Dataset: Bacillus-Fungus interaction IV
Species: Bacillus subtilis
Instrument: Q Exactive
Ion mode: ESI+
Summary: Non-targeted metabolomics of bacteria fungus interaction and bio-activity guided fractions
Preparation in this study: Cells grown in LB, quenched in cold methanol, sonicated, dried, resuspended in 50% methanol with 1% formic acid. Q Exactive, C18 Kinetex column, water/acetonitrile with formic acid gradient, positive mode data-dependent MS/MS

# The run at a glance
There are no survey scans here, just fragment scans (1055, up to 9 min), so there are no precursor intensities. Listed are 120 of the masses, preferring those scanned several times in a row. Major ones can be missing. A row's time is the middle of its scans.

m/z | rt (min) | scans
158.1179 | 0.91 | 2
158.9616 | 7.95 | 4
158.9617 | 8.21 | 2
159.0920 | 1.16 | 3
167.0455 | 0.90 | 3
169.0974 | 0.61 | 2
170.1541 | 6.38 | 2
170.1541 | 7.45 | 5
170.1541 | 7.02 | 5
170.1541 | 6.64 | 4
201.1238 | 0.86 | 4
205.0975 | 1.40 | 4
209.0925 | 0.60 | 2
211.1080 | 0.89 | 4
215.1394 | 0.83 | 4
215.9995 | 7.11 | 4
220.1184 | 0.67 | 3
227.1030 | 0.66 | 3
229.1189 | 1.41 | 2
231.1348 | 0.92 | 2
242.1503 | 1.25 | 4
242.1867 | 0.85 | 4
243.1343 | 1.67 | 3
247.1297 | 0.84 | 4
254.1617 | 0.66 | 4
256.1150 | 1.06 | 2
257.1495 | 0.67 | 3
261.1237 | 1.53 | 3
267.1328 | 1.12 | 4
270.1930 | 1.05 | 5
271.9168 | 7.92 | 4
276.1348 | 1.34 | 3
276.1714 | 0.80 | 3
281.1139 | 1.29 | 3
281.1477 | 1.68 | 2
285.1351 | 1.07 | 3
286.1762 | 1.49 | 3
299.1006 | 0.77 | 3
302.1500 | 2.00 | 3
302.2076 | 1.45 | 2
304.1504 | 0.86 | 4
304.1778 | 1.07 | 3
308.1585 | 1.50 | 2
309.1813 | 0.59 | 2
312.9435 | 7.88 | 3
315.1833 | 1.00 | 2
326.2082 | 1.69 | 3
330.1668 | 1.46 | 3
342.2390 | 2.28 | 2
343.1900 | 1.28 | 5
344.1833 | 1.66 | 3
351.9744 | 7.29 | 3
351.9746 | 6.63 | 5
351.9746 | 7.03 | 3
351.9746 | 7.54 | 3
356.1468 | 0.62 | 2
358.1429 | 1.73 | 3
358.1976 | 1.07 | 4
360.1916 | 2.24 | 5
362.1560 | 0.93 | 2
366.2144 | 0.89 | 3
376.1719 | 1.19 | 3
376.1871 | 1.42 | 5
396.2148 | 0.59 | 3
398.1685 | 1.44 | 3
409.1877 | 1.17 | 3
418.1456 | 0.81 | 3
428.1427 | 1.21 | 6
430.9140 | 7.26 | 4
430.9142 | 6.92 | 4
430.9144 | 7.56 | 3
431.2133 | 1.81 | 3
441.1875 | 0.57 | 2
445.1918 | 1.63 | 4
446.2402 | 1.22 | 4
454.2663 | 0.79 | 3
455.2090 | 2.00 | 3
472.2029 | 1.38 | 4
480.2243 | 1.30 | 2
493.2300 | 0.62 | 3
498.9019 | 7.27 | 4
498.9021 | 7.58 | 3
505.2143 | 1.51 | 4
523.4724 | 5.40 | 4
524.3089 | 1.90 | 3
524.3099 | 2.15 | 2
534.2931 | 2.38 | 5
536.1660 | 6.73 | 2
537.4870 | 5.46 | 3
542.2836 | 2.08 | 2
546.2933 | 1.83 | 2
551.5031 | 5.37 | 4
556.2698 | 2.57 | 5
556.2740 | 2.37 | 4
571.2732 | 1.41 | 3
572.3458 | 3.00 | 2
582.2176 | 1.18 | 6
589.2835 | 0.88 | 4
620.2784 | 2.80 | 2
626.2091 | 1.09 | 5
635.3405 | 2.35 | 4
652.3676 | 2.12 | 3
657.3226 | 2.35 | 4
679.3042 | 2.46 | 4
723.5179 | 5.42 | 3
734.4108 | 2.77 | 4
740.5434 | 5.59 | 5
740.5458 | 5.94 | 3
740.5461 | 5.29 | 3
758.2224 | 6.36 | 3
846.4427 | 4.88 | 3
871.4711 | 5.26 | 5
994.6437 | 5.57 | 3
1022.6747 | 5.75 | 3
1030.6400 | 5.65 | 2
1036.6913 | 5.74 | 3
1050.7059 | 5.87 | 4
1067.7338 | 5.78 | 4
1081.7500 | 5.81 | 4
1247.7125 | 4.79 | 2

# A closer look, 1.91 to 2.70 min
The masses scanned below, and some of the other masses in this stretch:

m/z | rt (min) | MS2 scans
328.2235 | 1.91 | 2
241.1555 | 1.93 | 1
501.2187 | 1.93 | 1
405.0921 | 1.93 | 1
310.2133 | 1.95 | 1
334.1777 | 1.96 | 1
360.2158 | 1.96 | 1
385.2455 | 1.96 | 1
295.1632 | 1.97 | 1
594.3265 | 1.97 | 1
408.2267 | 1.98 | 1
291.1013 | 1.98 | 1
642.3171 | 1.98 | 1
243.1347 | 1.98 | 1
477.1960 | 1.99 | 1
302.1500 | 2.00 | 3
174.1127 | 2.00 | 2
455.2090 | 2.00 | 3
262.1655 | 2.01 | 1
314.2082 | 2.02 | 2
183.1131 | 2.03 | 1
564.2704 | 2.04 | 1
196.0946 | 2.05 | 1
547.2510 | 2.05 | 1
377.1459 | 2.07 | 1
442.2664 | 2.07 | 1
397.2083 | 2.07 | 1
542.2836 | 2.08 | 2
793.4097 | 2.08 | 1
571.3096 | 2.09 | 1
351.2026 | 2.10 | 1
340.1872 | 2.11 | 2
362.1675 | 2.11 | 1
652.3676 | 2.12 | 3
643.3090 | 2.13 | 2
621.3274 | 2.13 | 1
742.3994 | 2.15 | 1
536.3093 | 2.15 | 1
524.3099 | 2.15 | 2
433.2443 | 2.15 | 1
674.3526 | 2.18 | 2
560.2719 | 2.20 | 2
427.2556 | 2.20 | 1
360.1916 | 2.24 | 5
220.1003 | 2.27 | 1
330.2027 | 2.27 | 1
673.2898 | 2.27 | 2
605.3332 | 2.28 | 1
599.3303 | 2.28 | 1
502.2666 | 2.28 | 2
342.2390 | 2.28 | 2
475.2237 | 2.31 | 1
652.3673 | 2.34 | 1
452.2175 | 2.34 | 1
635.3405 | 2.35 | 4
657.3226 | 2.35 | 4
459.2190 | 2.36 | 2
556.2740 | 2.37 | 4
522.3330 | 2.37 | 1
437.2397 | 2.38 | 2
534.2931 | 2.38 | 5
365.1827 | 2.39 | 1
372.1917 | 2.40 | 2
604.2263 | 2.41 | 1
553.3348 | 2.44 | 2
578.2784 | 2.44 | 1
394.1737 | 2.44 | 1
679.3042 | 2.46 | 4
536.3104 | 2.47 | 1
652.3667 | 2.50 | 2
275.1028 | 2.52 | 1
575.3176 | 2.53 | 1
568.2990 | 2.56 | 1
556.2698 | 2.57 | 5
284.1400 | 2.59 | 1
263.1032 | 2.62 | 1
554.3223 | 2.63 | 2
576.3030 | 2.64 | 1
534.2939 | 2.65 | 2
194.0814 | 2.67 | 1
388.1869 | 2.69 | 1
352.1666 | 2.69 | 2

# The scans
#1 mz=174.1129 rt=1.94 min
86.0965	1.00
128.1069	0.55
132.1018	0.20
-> [M+H]+ of C8H15NO3; a weak lead is N-acetyl-l-leucine, CC(=O)NC(CC(C)C)C(=O)O or something close to it. Confidence 0.63. Likely class: Carboxylic acids and derivatives.
Fragment ions:
- 86.0965 C5H12N+ (C3H4O3 lost)
- 128.1069 C7H14NO+ (CH2O2 lost)
- 132.1018 C6H14NO2+ (C2H2O lost)

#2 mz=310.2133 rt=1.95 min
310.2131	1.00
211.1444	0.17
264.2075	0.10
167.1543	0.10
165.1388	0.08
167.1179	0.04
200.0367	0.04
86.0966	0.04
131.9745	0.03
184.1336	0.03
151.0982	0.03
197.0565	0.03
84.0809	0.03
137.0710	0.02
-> Best ion formula, uncertain: C16H28N3O3+. Confidence 0.80.
Fragment ions:
- 84.0809 C5H10N+
- 86.0966 C5H12N+
- 137.0710 C7H9N2O+
- 165.1388 C10H17N2+
- 167.1179 C9H15N2O+
- 167.1543 C10H19N2+
- 184.1336 C10H18NO2+
- 211.1444 C11H19N2O2+ (C5H9NO lost)
- 264.2075 C15H26N3O+ (CH2O2 lost)
- 310.2131 C16H28N3O3+ precursor

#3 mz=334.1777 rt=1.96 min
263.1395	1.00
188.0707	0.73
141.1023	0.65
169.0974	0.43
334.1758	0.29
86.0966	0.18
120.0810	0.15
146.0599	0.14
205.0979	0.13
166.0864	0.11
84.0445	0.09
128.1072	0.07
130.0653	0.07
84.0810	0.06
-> Likely Ala-Pro-Phe, CC(N)C(=O)N1CCCC1C(=O)NC(Cc1ccccc1)C(=O)O or a close isomer (C17H23N3O4, [M+H]+). Confidence 0.71.
Fragment ions:
- 84.0445 C4H6NO+
- 84.0810 C5H10N+
- 86.0966 C5H12N+
- 120.0810 C8H10N+
- 128.1072 C7H14NO+
- 130.0653 C9H8N+
- 141.1023 C7H13N2O+
- 146.0599 C9H8NO+
- 166.0864 C9H12NO2+
- 169.0974 C8H13N2O2+
- 188.0707 C11H10NO2+
- 205.0979 C11H13N2O2+
- 263.1395 C14H19N2O3+ (C3H5NO lost)
- 334.1758 C17H24N3O4+ precursor

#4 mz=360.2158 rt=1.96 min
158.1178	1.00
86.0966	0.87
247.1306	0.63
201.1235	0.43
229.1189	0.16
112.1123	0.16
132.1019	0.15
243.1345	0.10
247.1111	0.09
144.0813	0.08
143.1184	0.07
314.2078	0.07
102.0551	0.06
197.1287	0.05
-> C16H30N3O6+; most likely C16H29N3O6 as [M+H]+. No structure assigned. Confidence 0.71.
Fragment ions:
- 86.0966 C5H12N+
- 102.0551 C4H8NO2+
- 112.1123 C7H14N+
- 132.1019 C6H14NO2+
- 143.1184 C7H15N2O+
- 144.0813 C10H10N+
- 158.1178 C8H16NO2+
- 197.1287 C10H17N2O2+
- 201.1235 C9H17N2O3+
- 229.1189 C10H17N2O4+
- 243.1345 C11H19N2O4+
- 247.1306 C13H17N3O2+•
- 314.2078 C15H28N3O4+ (CH2O2 lost)

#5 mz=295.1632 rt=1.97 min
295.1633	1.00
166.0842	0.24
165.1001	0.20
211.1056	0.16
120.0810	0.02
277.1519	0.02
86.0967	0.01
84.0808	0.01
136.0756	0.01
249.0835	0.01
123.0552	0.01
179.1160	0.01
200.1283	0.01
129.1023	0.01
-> C13H24N2NaO4+; most likely C13H24N2O4 as [M+Na]+. No structure assigned. Confidence 1.00. Likely class: Carboxylic acids and derivatives.
Chance of each structure for C13H24N2O4 [M+Na]+:
- 15% CCCCC(=O)NC(CCCCNC(C)=O)C(=O)O (in silico)
- 5% CC(=O)NCCCCC(NC(=O)CC(C)C)C(=O)O (in silico)
- 80% other
Fragment ions:
- 84.0808 C5H10N+
- 86.0967 C5H12N+
- 120.0810 C8H10N+
- 123.0552 C6H7N2O+
- 136.0756 C8H10NO+
- 165.1001 C7H14N2NaO+
- 166.0842 C7H13NNaO2+
- 211.1056 C8H16N2NaO3+ (C5H8O lost)
- 277.1519 C13H22N2NaO3+ (H2O lost)
- 295.1633 C13H24N2NaO4+ precursor

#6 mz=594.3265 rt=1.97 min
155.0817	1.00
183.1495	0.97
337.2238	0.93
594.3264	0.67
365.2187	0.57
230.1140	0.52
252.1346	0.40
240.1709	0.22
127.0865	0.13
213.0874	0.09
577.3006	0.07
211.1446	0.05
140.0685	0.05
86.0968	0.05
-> [M+H]+ of C27H43N7O8; a weak lead is CCC(C)C(NC(=O)C1CCCN1C(=O)CNC(=O)C1CCCN1)C(=O)N1CCCC1C(=O)NC(CC(N)=O)C(=O)O or something close to it. Confidence 0.70.
Fragment ions:
- 86.0968 C5H12N+
- 127.0865 C6H11N2O+
- 155.0817 C7H11N2O2+
- 183.1495 C10H19N2O+
- 211.1446 C11H19N2O2+
- 213.0874 C9H13N2O4+
- 230.1140 C9H16N3O4+
- 240.1709 C12H22N3O2+
- 252.1346 C12H18N3O3+
- 577.3006 C27H41N6O8+ (NH3 lost)
- 594.3264 C27H44N7O8+ precursor

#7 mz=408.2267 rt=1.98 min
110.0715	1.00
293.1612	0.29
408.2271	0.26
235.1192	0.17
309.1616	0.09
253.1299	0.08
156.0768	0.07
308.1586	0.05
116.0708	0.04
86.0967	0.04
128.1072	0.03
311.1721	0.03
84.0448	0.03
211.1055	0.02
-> C19H30N5O5+; most likely C19H29N5O5 as [M+H]+. No structure assigned. Confidence 0.99.
Chance of each structure for C19H29N5O5 [M+H]+:
- 9% CCC(C)C(NC(C)=O)C(=O)NC(Cc1cnc[nH]1)C(=O)N1CCCC1C(=O)O (in silico)
- 6% CC(=O)NC(CC(C)C)C(=O)NC(Cc1cnc[nH]1)C(=O)N1CCCC1C(=O)O (in silico)
- 85% other
Fragment ions:
- 86.0967 C5H12N+
- 110.0715 C5H8N3+
- 116.0708 C5H10NO2+
- 156.0768 C6H10N3O2+
- 235.1192 C11H15N4O2+
- 253.1299 C11H17N4O3+
- 293.1612 C14H21N4O3+
- 408.2271 C19H30N5O5+ precursor

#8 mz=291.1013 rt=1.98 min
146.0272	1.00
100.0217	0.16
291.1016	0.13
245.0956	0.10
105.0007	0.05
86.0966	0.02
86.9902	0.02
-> C11H19N2O5S+; most likely C11H18N2O5S as [M+H]+. No structure assigned. Confidence 1.00. Likely class: Carboxylic acids and derivatives.
Chance of each structure for C11H18N2O5S [M+H]+:
- 9% CC(C)C(NC(=O)C1CSCC(C(=O)O)N1)C(=O)O (in silico)
- 8% CC(C)C(NC(=O)C1(C)NC(C(=O)O)CS1)C(=O)O (in silico)
- 83% other
Fragment ions:
- 100.0217 C4H6NS+
- 105.0007 C3H5O2S+
- 146.0272 C5H8NO2S+
- 245.0956 C10H17N2O3S+ (CH2O2 lost)
- 291.1016 C11H19N2O5S+ precursor

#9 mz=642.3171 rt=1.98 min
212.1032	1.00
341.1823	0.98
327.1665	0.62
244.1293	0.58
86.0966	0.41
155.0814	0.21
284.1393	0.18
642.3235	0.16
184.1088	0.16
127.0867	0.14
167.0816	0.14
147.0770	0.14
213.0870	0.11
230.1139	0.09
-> By mass alone: 147.0770 C5H11N2O3+, 127.0867 C6H11N2O+, 86.0966 C5H12N+.

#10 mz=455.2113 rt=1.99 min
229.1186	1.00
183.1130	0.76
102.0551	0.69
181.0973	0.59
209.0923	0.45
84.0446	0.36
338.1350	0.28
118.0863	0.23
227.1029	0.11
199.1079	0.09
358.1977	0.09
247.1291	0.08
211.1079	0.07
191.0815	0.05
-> By mass alone: 118.0863 C5H12NO2+, 102.0551 C4H8NO2+, 84.0446 C4H6NO+. Ranked ion formulas (unconfirmed): C18H32N4NaO8+, score 0.14.

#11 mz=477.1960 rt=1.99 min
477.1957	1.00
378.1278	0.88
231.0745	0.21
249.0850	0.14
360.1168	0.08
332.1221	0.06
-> C20H30N4NaO8+; most likely C20H30N4O8 as [M+Na]+. No structure assigned. Confidence 0.97. Likely class: Polypeptides.
Chance of each structure for C20H30N4O8 [M+Na]+:
- 15% CC(C)C(NC(=O)C(CCC(=O)O)NC(=O)C1CCCN1C(=O)C1CCC(=O)N1)C(=O)O (in silico)
- 85% other
Fragment ions:
- 231.0745 C10H12N2NaO3+
- 249.0850 C10H14N2NaO4+
- 332.1221 C14H19N3NaO5+
- 360.1168 C15H19N3NaO6+
- 378.1278 C15H21N3NaO7+ (C5H9NO lost)
- 477.1957 C20H30N4NaO8+ precursor

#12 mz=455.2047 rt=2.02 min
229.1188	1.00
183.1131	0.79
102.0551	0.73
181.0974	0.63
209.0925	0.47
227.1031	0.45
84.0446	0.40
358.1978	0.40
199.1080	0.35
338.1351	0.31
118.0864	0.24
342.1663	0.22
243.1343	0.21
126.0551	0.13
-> By mass alone: 126.0551 C6H8NO2+, 118.0864 C5H12NO2+, 102.0551 C4H8NO2+, 84.0446 C4H6NO+. Ranked ion formulas (unconfirmed): C21H31N2O9+, score 0.09.

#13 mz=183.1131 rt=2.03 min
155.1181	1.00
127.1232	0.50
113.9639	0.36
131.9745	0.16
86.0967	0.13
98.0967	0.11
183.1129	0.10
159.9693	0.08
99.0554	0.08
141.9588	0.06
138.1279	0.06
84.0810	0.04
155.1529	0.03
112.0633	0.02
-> Composition C9H15N2O2+; not identified further. Confidence 0.97. Likely class: Carboxylic acids and derivatives.
Chance of each structure for C9H14N2O2 [M+H]+:
- 22% Cyclo(dehydroala-Leu), C=C1NC(=O)C(CC(C)C)NC1=O
- 4% Cyclo-(dehydroAla-Ile), C=C1NC(=O)C(C(C)CC)NC1=O
- 74% other
Fragment ions:
- 86.0967 C5H12N+ (C4H3NO2 lost)
- 98.0967 C6H12N+ (C3H3NO2 lost)
- 99.0554 C4H7N2O+ (C5H8O lost)
- 127.1232 C7H15N2+ (C2O2 lost)
- 155.1181 C8H15N2O+ (CO lost)
- 183.1129 C9H15N2O2+ precursor

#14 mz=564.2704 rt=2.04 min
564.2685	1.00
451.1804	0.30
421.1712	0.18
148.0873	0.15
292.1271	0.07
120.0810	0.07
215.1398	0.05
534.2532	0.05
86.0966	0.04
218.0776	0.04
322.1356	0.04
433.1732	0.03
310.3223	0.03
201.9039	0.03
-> By mass alone: 120.0810 C8H10N+, 86.0966 C5H12N+.

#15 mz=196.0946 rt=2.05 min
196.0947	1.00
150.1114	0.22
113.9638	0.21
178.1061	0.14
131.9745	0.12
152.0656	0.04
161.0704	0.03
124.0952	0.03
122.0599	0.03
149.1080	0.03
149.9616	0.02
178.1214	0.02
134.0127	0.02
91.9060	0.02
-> Comes out with scan 1, and together they fit one molecule, C8H15NO3, as [M+H]+ there and [M+Na]+ here. So this ion is probably C8H15NNaO3+.

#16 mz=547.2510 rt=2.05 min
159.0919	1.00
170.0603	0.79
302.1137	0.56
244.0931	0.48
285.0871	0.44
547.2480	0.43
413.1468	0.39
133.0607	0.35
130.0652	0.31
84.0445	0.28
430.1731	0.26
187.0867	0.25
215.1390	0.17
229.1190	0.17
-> C25H35N6O8+; most likely C25H34N6O8 as [M+H]+. No structure assigned. Confidence 0.95.
Chance of each structure for C25H34N6O8 [M+H]+:
- 22% CC(C)C(NC(=O)C(CCC(N)=O)NC(=O)C(CC(=O)O)NC(=O)C(N)Cc1c[nH]c2ccccc12)C(=O)O (in silico)
- 78% other
Fragment ions:
- 84.0445 C4H6NO+
- 130.0652 C9H8N+
- 133.0607 C4H9N2O3+
- 159.0919 C10H11N2+
- 170.0603 C11H8NO+
- 187.0867 C11H11N2O+
- 215.1390 C10H19N2O3+
- 244.0931 C9H14N3O5+
- 285.0871 C15H13N2O4+
- 302.1137 C15H16N3O4+
- 413.1468 C20H21N4O6+
- 430.1731 C20H24N5O6+
- 547.2480 C25H35N6O8+ precursor

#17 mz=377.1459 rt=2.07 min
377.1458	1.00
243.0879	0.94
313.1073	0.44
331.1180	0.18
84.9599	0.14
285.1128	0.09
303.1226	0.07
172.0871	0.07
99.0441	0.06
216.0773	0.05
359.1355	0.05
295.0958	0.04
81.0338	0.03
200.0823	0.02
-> Likely Riboflavin, Cc1cc2nc3c(=O)[nH]c(=O)nc-3n(CC(O)C(O)C(O)CO)c2cc1C (C17H20N4O6, [M+H]+). Confidence 0.88. Likely class: Pteridines and derivatives.
Chance of each structure for C17H20N4O6 [M+H]+:
- 88% Riboflavin, Cc1cc2nc3c(=O)[nH]c(=O)nc-3n(CC(O)C(O)C(O)CO)c2cc1C
- 12% other
Fragment ions:
- 99.0441 C5H7O2+
- 172.0871 C10H10N3+
- 216.0773 C11H10N3O2+
- 243.0879 C12H11N4O2+ (*n1c2nc(=O)[nH]c(=O)c-2nc2cc(C)c(C)cc21)
- 313.1073 C16H15N3O4+•
- 331.1180 C16H17N3O5+•
- 359.1355 C17H19N4O5+ (H2O lost)
- 377.1458 C17H21N4O6+ precursor

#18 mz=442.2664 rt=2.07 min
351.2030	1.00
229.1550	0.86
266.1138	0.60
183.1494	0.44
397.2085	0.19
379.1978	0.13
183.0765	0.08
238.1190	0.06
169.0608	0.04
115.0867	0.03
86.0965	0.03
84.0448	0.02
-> Best ion formula, uncertain: C20H36N5O6+. Confidence 0.59.
Fragment ions:
- 169.0608 C7H9N2O3+
- 183.0765 C8H11N2O3+
- 183.1494 C10H19N2O+
- 229.1550 C11H21N2O3+
- 238.1190 C11H16N3O3+
- 266.1138 C12H16N3O4+
- 351.2030 C17H27N4O4+ (C3H9NO2 lost)
- 379.1978 C18H27N4O5+
- 397.2085 C18H29N4O6+ (C2H7N lost)

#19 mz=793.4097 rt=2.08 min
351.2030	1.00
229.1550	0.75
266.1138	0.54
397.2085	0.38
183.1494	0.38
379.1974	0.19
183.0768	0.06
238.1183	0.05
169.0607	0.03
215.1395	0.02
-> Composition C36H57N8O12+; not identified further. Confidence 0.93. Likely class: Polypeptides.
Chance of each structure for C18H28N4O6 [2M+H]+:
- 19% CCC(C)C(NC(=O)C1CCCN1C(=O)CNC(=O)C1CCC(=O)N1)C(=O)O (in silico)
- 3% CC(C)CC(NC(=O)C1CCCN1C(=O)CNC(=O)C1CCC(=O)N1)C(=O)O (in silico)
- 78% other
Fragment ions:
- 183.0768 C8H11N2O3+
- 183.1494 C10H19N2O+
- 229.1550 C11H21N2O3+
- 238.1183 C11H16N3O3+
- 266.1138 C12H16N3O4+

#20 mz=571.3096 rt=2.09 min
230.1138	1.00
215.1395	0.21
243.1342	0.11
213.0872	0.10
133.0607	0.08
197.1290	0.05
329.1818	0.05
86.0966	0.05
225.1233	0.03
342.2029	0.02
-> C25H43N6O9+; most likely C25H42N6O9 as [M+H]+. No structure assigned. Confidence 0.98. Likely class: Polypeptides.
Chance of each structure for C25H42N6O9 [M+H]+:
- 49% CCC(C)C(NC(=O)C(N)CCC(=O)O)C(=O)NC(C(=O)N1CCCC1C(=O)NC(CC(N)=O)C(=O)O)C(C)C
- 51% other
Fragment ions:
- 86.0966 C5H12N+
- 133.0607 C4H9N2O3+
- 197.1290 C10H17N2O2+
- 213.0872 C9H13N2O4+
- 215.1395 C10H19N2O3+
- 230.1138 C9H16N3O4+
- 243.1342 C11H19N2O4+

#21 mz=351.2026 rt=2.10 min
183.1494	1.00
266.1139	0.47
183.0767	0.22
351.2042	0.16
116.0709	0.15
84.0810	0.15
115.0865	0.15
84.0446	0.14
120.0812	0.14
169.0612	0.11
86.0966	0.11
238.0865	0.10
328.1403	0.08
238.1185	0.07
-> Best ion formula, uncertain: C17H27N4O4+. This ion alone may not settle the call. Confidence 0.68.
Fragment ions:
- 84.0446 C4H6NO+
- 84.0810 C5H10N+
- 86.0966 C5H12N+
- 115.0865 C5H11N2O+
- 116.0709 C5H10NO2+
- 120.0812 C8H10N+
- 169.0612 C7H9N2O3+
- 183.0767 C8H11N2O3+
- 183.1494 C10H19N2O+
- 238.1185 C11H16N3O3+
- 266.1139 C12H16N3O4+ (C5H11N lost)
- 351.2042 C17H27N4O4+ precursor

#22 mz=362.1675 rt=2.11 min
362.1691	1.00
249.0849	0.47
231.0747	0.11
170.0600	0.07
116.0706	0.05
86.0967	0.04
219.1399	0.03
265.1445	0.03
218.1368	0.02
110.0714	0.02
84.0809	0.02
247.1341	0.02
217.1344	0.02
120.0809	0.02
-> C16H25N3NaO5+; most likely C16H25N3O5 as [M+Na]+. No structure assigned. Confidence 0.94.
Chance of each structure for C16H25N3O5 [M+Na]+:
- 14% CCC(C)C(NC(=O)C1CCCN1C(=O)C1CCC(=O)N1)C(=O)O (in silico)
- 8% CC(C)CC(NC(=O)C1CCCN1C(=O)C1CCC(=O)N1)C(=O)O (in silico)
- 78% other
Fragment ions:
- 84.0809 C5H10N+
- 86.0967 C5H12N+
- 110.0714 C5H8N3+
- 116.0706 C5H10NO2+
- 120.0809 C8H10N+
- 170.0600 C11H8NO+
- 217.1344 C13H17N2O+
- 231.0747 C10H12N2NaO3+
- 247.1341 C15H19O3+
- 249.0849 C10H14N2NaO4+
- 265.1445 C15H21O4+ (CH4N3NaO lost)
- 362.1691 C16H25N3NaO5+ precursor

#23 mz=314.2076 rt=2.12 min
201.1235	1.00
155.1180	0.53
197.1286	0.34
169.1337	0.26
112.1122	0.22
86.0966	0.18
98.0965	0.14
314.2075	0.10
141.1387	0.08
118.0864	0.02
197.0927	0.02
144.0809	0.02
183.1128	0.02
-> C15H28N3O4+; most likely C15H27N3O4 as [M+H]+. No structure assigned. Confidence 0.70. Likely class: Carboxylic acids and derivatives.
Fragment ions:
- 86.0966 C5H12N+
- 98.0965 C6H12N+
- 112.1122 C7H14N+
- 141.1387 C8H17N2+
- 155.1180 C8H15N2O+
- 169.1337 C9H17N2O+
- 197.1286 C10H17N2O2+
- 201.1235 C9H17N2O3+
- 314.2075 C15H28N3O4+ precursor

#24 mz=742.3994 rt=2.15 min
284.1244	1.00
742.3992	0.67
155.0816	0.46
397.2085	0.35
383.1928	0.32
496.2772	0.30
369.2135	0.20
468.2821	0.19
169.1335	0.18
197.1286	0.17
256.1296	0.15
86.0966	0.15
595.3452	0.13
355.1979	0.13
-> [M+H]+ of C33H55N7O12; a weak lead is CCC(C)C(NC(=O)C(CCC(=O)O)NC(=O)CNC(=O)C1CCCN1C(=O)C(N)C(C)C)C(=O)NC(C(=O)NC(CCC(=O)O)C(=O)O)C(C)C or something close to it. Confidence 0.55.
Fragment ions:
- 86.0966 C5H12N+
- 155.0816 C7H11N2O2+
- 169.1335 C9H17N2O+
- 197.1286 C10H17N2O2+
- 742.3992 C33H56N7O12+ precursor

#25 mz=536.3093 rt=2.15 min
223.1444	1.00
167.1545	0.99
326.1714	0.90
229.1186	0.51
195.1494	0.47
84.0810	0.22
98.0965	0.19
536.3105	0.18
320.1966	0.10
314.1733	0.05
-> Best ion formula, uncertain: C26H42N5O7+. Confidence 0.50.
Fragment ions:
- 84.0810 C5H10N+
- 98.0965 C6H12N+
- 167.1545 C10H19N2+
- 195.1494 C11H19N2O+
- 223.1444 C12H19N2O2+
- 229.1186 C10H17N2O4+
- 320.1966 C17H26N3O3+
- 326.1714 C15H24N3O5+
- 536.3105 C26H42N5O7+ precursor

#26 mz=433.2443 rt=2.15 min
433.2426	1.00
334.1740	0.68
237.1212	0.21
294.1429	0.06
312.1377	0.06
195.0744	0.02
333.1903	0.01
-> C20H34N4NaO5+; most likely C20H34N4O5 as [M+Na]+. No structure assigned. Confidence 0.90.
Fragment ions:
- 237.1212 C10H18N2NaO3+
- 294.1429 C12H21N3NaO4+
- 334.1740 C15H25N3NaO4+ (C5H9NO lost)
- 433.2426 C20H34N4NaO5+ precursor

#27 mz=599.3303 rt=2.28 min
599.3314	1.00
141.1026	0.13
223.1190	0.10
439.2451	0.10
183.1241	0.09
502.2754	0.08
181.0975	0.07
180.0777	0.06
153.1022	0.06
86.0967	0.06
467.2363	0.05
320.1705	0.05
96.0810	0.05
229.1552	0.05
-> By mass alone: 141.1026 C7H13N2O+, 96.0810 C6H10N+, 86.0967 C5H12N+.

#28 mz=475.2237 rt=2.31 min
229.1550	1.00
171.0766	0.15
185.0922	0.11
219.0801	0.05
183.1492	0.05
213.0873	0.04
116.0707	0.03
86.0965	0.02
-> Composition C20H35N4O7S+; not identified further. Confidence 1.00.
Fragment ions:
- 171.0766 C7H11N2O3+
- 183.1492 C10H19N2O+
- 185.0922 C8H13N2O3+
- 229.1550 C11H21N2O3+

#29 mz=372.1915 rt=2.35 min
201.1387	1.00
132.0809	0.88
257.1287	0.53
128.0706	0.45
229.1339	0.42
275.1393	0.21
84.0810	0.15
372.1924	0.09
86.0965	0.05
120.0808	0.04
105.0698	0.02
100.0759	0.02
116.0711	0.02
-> C20H26N3O4+; most likely C20H25N3O4 as [M+H]+. No structure assigned. Confidence 0.96. Likely class: Carboxylic acids and derivatives.
Fragment ions:
- 84.0810 C5H10N+
- 86.0965 C5H12N+
- 128.0706 C6H10NO2+
- 132.0809 C9H10N+
- 201.1387 C13H17N2+
- 229.1339 C14H17N2O+
- 257.1287 C15H17N2O2+
- 275.1393 C15H19N2O3+ (C5H7NO lost)
- 372.1924 C20H26N3O4+ precursor

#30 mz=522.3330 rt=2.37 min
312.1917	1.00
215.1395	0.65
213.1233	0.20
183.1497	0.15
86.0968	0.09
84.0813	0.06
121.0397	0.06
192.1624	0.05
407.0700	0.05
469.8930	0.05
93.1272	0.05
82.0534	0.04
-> By mass alone: 86.0968 C5H12N+, 84.0813 C5H10N+. Ranked ion formulas (unconfirmed): C31H44N3O4+, score 0.35.

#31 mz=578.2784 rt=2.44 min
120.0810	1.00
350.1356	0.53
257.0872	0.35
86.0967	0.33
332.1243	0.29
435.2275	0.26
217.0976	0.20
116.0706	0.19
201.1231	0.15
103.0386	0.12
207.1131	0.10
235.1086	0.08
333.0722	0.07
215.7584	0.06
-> By mass alone: 120.0810 C8H10N+, 116.0706 C5H10NO2+, 103.0386 C4H7O3+, 86.0967 C5H12N+.

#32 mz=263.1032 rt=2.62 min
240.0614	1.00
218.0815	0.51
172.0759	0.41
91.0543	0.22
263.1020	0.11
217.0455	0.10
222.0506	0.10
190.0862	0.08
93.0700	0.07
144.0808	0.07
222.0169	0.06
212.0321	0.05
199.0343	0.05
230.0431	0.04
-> Best ion formula, uncertain: C13H15N2O4+. This spectrum alone may not be enough to confirm it. Confidence 0.71.
Chance of each structure for C13H14N2O4 [M+H]+:
- 26% 2-acetamido-3-(2-oxo-1,3-dihydroindol-3-yl)propanoic acid, CC(=O)NC(CC1C(=O)Nc2ccccc21)C(=O)O
- 11% CC(=O)N1C(C(=O)O)CC2(O)c3ccccc3NC12
- 63% other
Fragment ions:
- 91.0543 C7H7+
- 93.0700 C7H9+
- 144.0808 C10H10N+
- 172.0759 C11H10NO+ (C2H5NO3 lost)
- 190.0862 C11H12NO2+ (C2H3NO2 lost)
- 218.0815 C12H12NO3+ (CH3NO lost)
- 263.1020 C13H15N2O4+ precursor

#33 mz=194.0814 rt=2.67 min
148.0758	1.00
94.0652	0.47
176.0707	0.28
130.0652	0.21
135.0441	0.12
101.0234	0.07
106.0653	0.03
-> [M+H]+ of C10H11NO3; best candidate, uncertain: 4-Anilino-4-oxobutanoic acid, O=C(O)CCC(=O)Nc1ccccc1. Confidence 0.57.
Chance of each structure for C10H11NO3 [M+H]+:
- 57% 4-Anilino-4-oxobutanoic acid, O=C(O)CCC(=O)Nc1ccccc1
- 43% other
Fragment ions:
- 94.0652 C6H8N+
- 101.0234 C4H5O3+ (C6H7N lost)
- 130.0652 C9H8N+ (CH2O2 + H2O lost)
- 135.0441 C8H7O2+ (C2H5NO lost)
- 148.0758 C9H10NO+ (CH2O2 lost)
- 176.0707 C10H10NO2+ (H2O lost)

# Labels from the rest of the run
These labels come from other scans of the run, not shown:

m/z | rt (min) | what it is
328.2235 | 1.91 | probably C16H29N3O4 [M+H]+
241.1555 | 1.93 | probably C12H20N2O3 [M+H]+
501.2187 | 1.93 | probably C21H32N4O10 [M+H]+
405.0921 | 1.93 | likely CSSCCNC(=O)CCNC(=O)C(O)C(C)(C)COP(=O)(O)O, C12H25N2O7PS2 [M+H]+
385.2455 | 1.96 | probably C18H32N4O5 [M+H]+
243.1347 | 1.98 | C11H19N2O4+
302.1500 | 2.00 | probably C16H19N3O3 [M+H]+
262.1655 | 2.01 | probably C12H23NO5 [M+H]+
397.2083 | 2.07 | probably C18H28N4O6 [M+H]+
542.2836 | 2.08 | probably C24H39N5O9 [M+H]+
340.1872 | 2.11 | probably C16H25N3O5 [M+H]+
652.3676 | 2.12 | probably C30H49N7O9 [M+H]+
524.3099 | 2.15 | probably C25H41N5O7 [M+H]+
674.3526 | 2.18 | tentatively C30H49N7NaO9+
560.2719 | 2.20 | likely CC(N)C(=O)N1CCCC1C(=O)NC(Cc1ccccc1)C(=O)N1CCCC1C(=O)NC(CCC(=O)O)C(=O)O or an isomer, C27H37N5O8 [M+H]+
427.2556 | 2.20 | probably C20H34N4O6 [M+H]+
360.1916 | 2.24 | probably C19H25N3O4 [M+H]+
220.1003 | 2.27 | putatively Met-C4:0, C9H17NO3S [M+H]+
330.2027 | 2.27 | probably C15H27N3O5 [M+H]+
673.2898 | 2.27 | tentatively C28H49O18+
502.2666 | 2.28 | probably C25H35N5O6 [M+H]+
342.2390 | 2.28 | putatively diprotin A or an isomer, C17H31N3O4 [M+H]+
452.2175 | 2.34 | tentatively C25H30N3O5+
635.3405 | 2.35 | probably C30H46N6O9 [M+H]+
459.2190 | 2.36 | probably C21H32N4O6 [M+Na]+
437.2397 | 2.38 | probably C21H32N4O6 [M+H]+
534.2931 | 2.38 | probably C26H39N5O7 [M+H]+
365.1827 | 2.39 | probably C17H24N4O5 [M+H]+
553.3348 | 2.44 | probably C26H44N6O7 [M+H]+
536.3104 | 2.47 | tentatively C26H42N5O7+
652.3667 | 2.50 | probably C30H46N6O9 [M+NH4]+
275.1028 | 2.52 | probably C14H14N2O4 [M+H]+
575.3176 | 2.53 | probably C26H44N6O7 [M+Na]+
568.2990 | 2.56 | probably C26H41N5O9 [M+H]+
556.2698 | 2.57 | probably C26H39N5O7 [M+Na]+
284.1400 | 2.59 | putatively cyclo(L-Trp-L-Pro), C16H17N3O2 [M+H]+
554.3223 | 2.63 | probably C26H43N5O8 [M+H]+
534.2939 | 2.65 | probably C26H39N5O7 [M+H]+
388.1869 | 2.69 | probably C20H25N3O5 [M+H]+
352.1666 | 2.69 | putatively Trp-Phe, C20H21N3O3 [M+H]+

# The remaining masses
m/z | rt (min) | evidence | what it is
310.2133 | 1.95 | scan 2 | tentatively C16H28N3O3+
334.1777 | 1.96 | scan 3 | likely Ala-Pro-Phe or an isomer, C17H23N3O4 [M+H]+
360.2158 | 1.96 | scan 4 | probably C16H29N3O6 [M+H]+
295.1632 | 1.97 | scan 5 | probably C13H24N2O4 [M+Na]+
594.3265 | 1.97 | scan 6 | tentatively CCC(C)C(NC(=O)C1CCCN1C(=O)CNC(=O)C1CCCN1)C(=O)N1CCCC1C(=O)NC(CC(N)=O)C(=O)O or an isomer, C27H43N7O8 [M+H]+
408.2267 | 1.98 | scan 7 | probably C19H29N5O5 [M+H]+
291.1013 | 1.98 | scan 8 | probably C11H18N2O5S [M+H]+
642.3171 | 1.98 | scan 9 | unknown
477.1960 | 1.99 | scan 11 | probably C20H30N4O8 [M+Na]+
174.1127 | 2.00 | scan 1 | tentatively N-acetyl-l-leucine or an isomer, C8H15NO3 [M+H]+
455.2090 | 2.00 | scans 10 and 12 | unknown
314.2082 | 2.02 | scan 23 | probably C15H27N3O4 [M+H]+
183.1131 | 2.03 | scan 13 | C9H15N2O2+
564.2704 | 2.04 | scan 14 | unknown
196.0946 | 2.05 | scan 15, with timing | probably [M+Na]+ of the molecule that gives 174.1127 (tentatively N-acetyl-l-leucine or an isomer)
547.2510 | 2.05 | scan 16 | probably C25H34N6O8 [M+H]+
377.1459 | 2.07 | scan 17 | likely Riboflavin, C17H20N4O6 [M+H]+
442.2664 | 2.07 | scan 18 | tentatively C20H36N5O6+
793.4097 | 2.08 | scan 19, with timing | probably [2M+H]+ of the molecule that gives 397.2083 (C18H28N4O6)
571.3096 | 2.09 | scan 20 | probably C25H42N6O9 [M+H]+
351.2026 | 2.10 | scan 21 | tentatively C17H27N4O4+
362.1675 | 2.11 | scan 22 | probably C16H25N3O5 [M+Na]+
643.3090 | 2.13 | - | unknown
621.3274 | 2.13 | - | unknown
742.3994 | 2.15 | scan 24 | tentatively CCC(C)C(NC(=O)C(CCC(=O)O)NC(=O)CNC(=O)C1CCCN1C(=O)C(N)C(C)C)C(=O)NC(C(=O)NC(CCC(=O)O)C(=O)O)C(C)C or an isomer, C33H55N7O12 [M+H]+
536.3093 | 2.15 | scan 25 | tentatively C26H42N5O7+
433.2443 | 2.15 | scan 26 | probably C20H34N4O5 [M+Na]+
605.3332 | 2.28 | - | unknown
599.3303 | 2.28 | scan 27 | unknown
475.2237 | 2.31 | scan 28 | C20H35N4O7S+
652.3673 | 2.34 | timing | probably [M+NH4]+ of the molecule that gives 635.3405 (C30H46N6O9)
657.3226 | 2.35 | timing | probably [M+Na]+ of the molecule that gives 635.3405 (C30H46N6O9)
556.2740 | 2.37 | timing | probably [M+Na]+ of the molecule that gives 534.2931 (C26H39N5O7)
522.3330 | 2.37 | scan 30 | unknown
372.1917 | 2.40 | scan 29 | probably C20H25N3O4 [M+H]+
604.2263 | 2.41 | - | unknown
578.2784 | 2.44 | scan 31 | unknown
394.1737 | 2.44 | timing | probably [M+Na]+ of the molecule that gives 372.1917 (C20H25N3O4)
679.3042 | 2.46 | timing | probably [M+2Na-H]+ of the molecule that gives 652.3667 (C30H46N6O9)
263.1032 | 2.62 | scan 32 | tentatively C13H15N2O4+
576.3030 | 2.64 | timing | probably [M+Na]+ of the molecule that gives 554.3223 (C26H43N5O8)
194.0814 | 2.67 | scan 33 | tentatively 4-Anilino-4-oxobutanoic acid, C10H11NO3 [M+H]+

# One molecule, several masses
- At 2.00 min, 2 masses probably come from one molecule, tentatively N-acetyl-l-leucine or an isomer (C8H15NO3): 174.1127 [M+H]+ and 196.0946 [M+Na]+.
- At 2.07 min, 2 masses probably come from one molecule, C18H28N4O6: 397.2083 [M+H]+ and 793.4097 [2M+H]+.
- At 2.35 min, 3 masses probably come from one molecule, C30H46N6O9: 635.3405 [M+H]+, 657.3226 [M+Na]+ and 652.3673 [M+NH4]+.
- At 2.38 min, 2 masses probably come from one molecule, C26H39N5O7: 534.2931 [M+H]+ and 556.2740 [M+Na]+.
- At 2.40 min, 2 masses probably come from one molecule, C20H25N3O4: 372.1917 [M+H]+ and 394.1737 [M+Na]+.
- At 2.50 min, 2 masses probably come from one molecule, C30H46N6O9: 652.3667 [M+NH4]+ and 679.3042 [M+2Na-H]+.
- At 2.63 min, 2 masses probably come from one molecule, C26H43N5O8: 554.3223 [M+H]+ and 576.3030 [M+Na]+.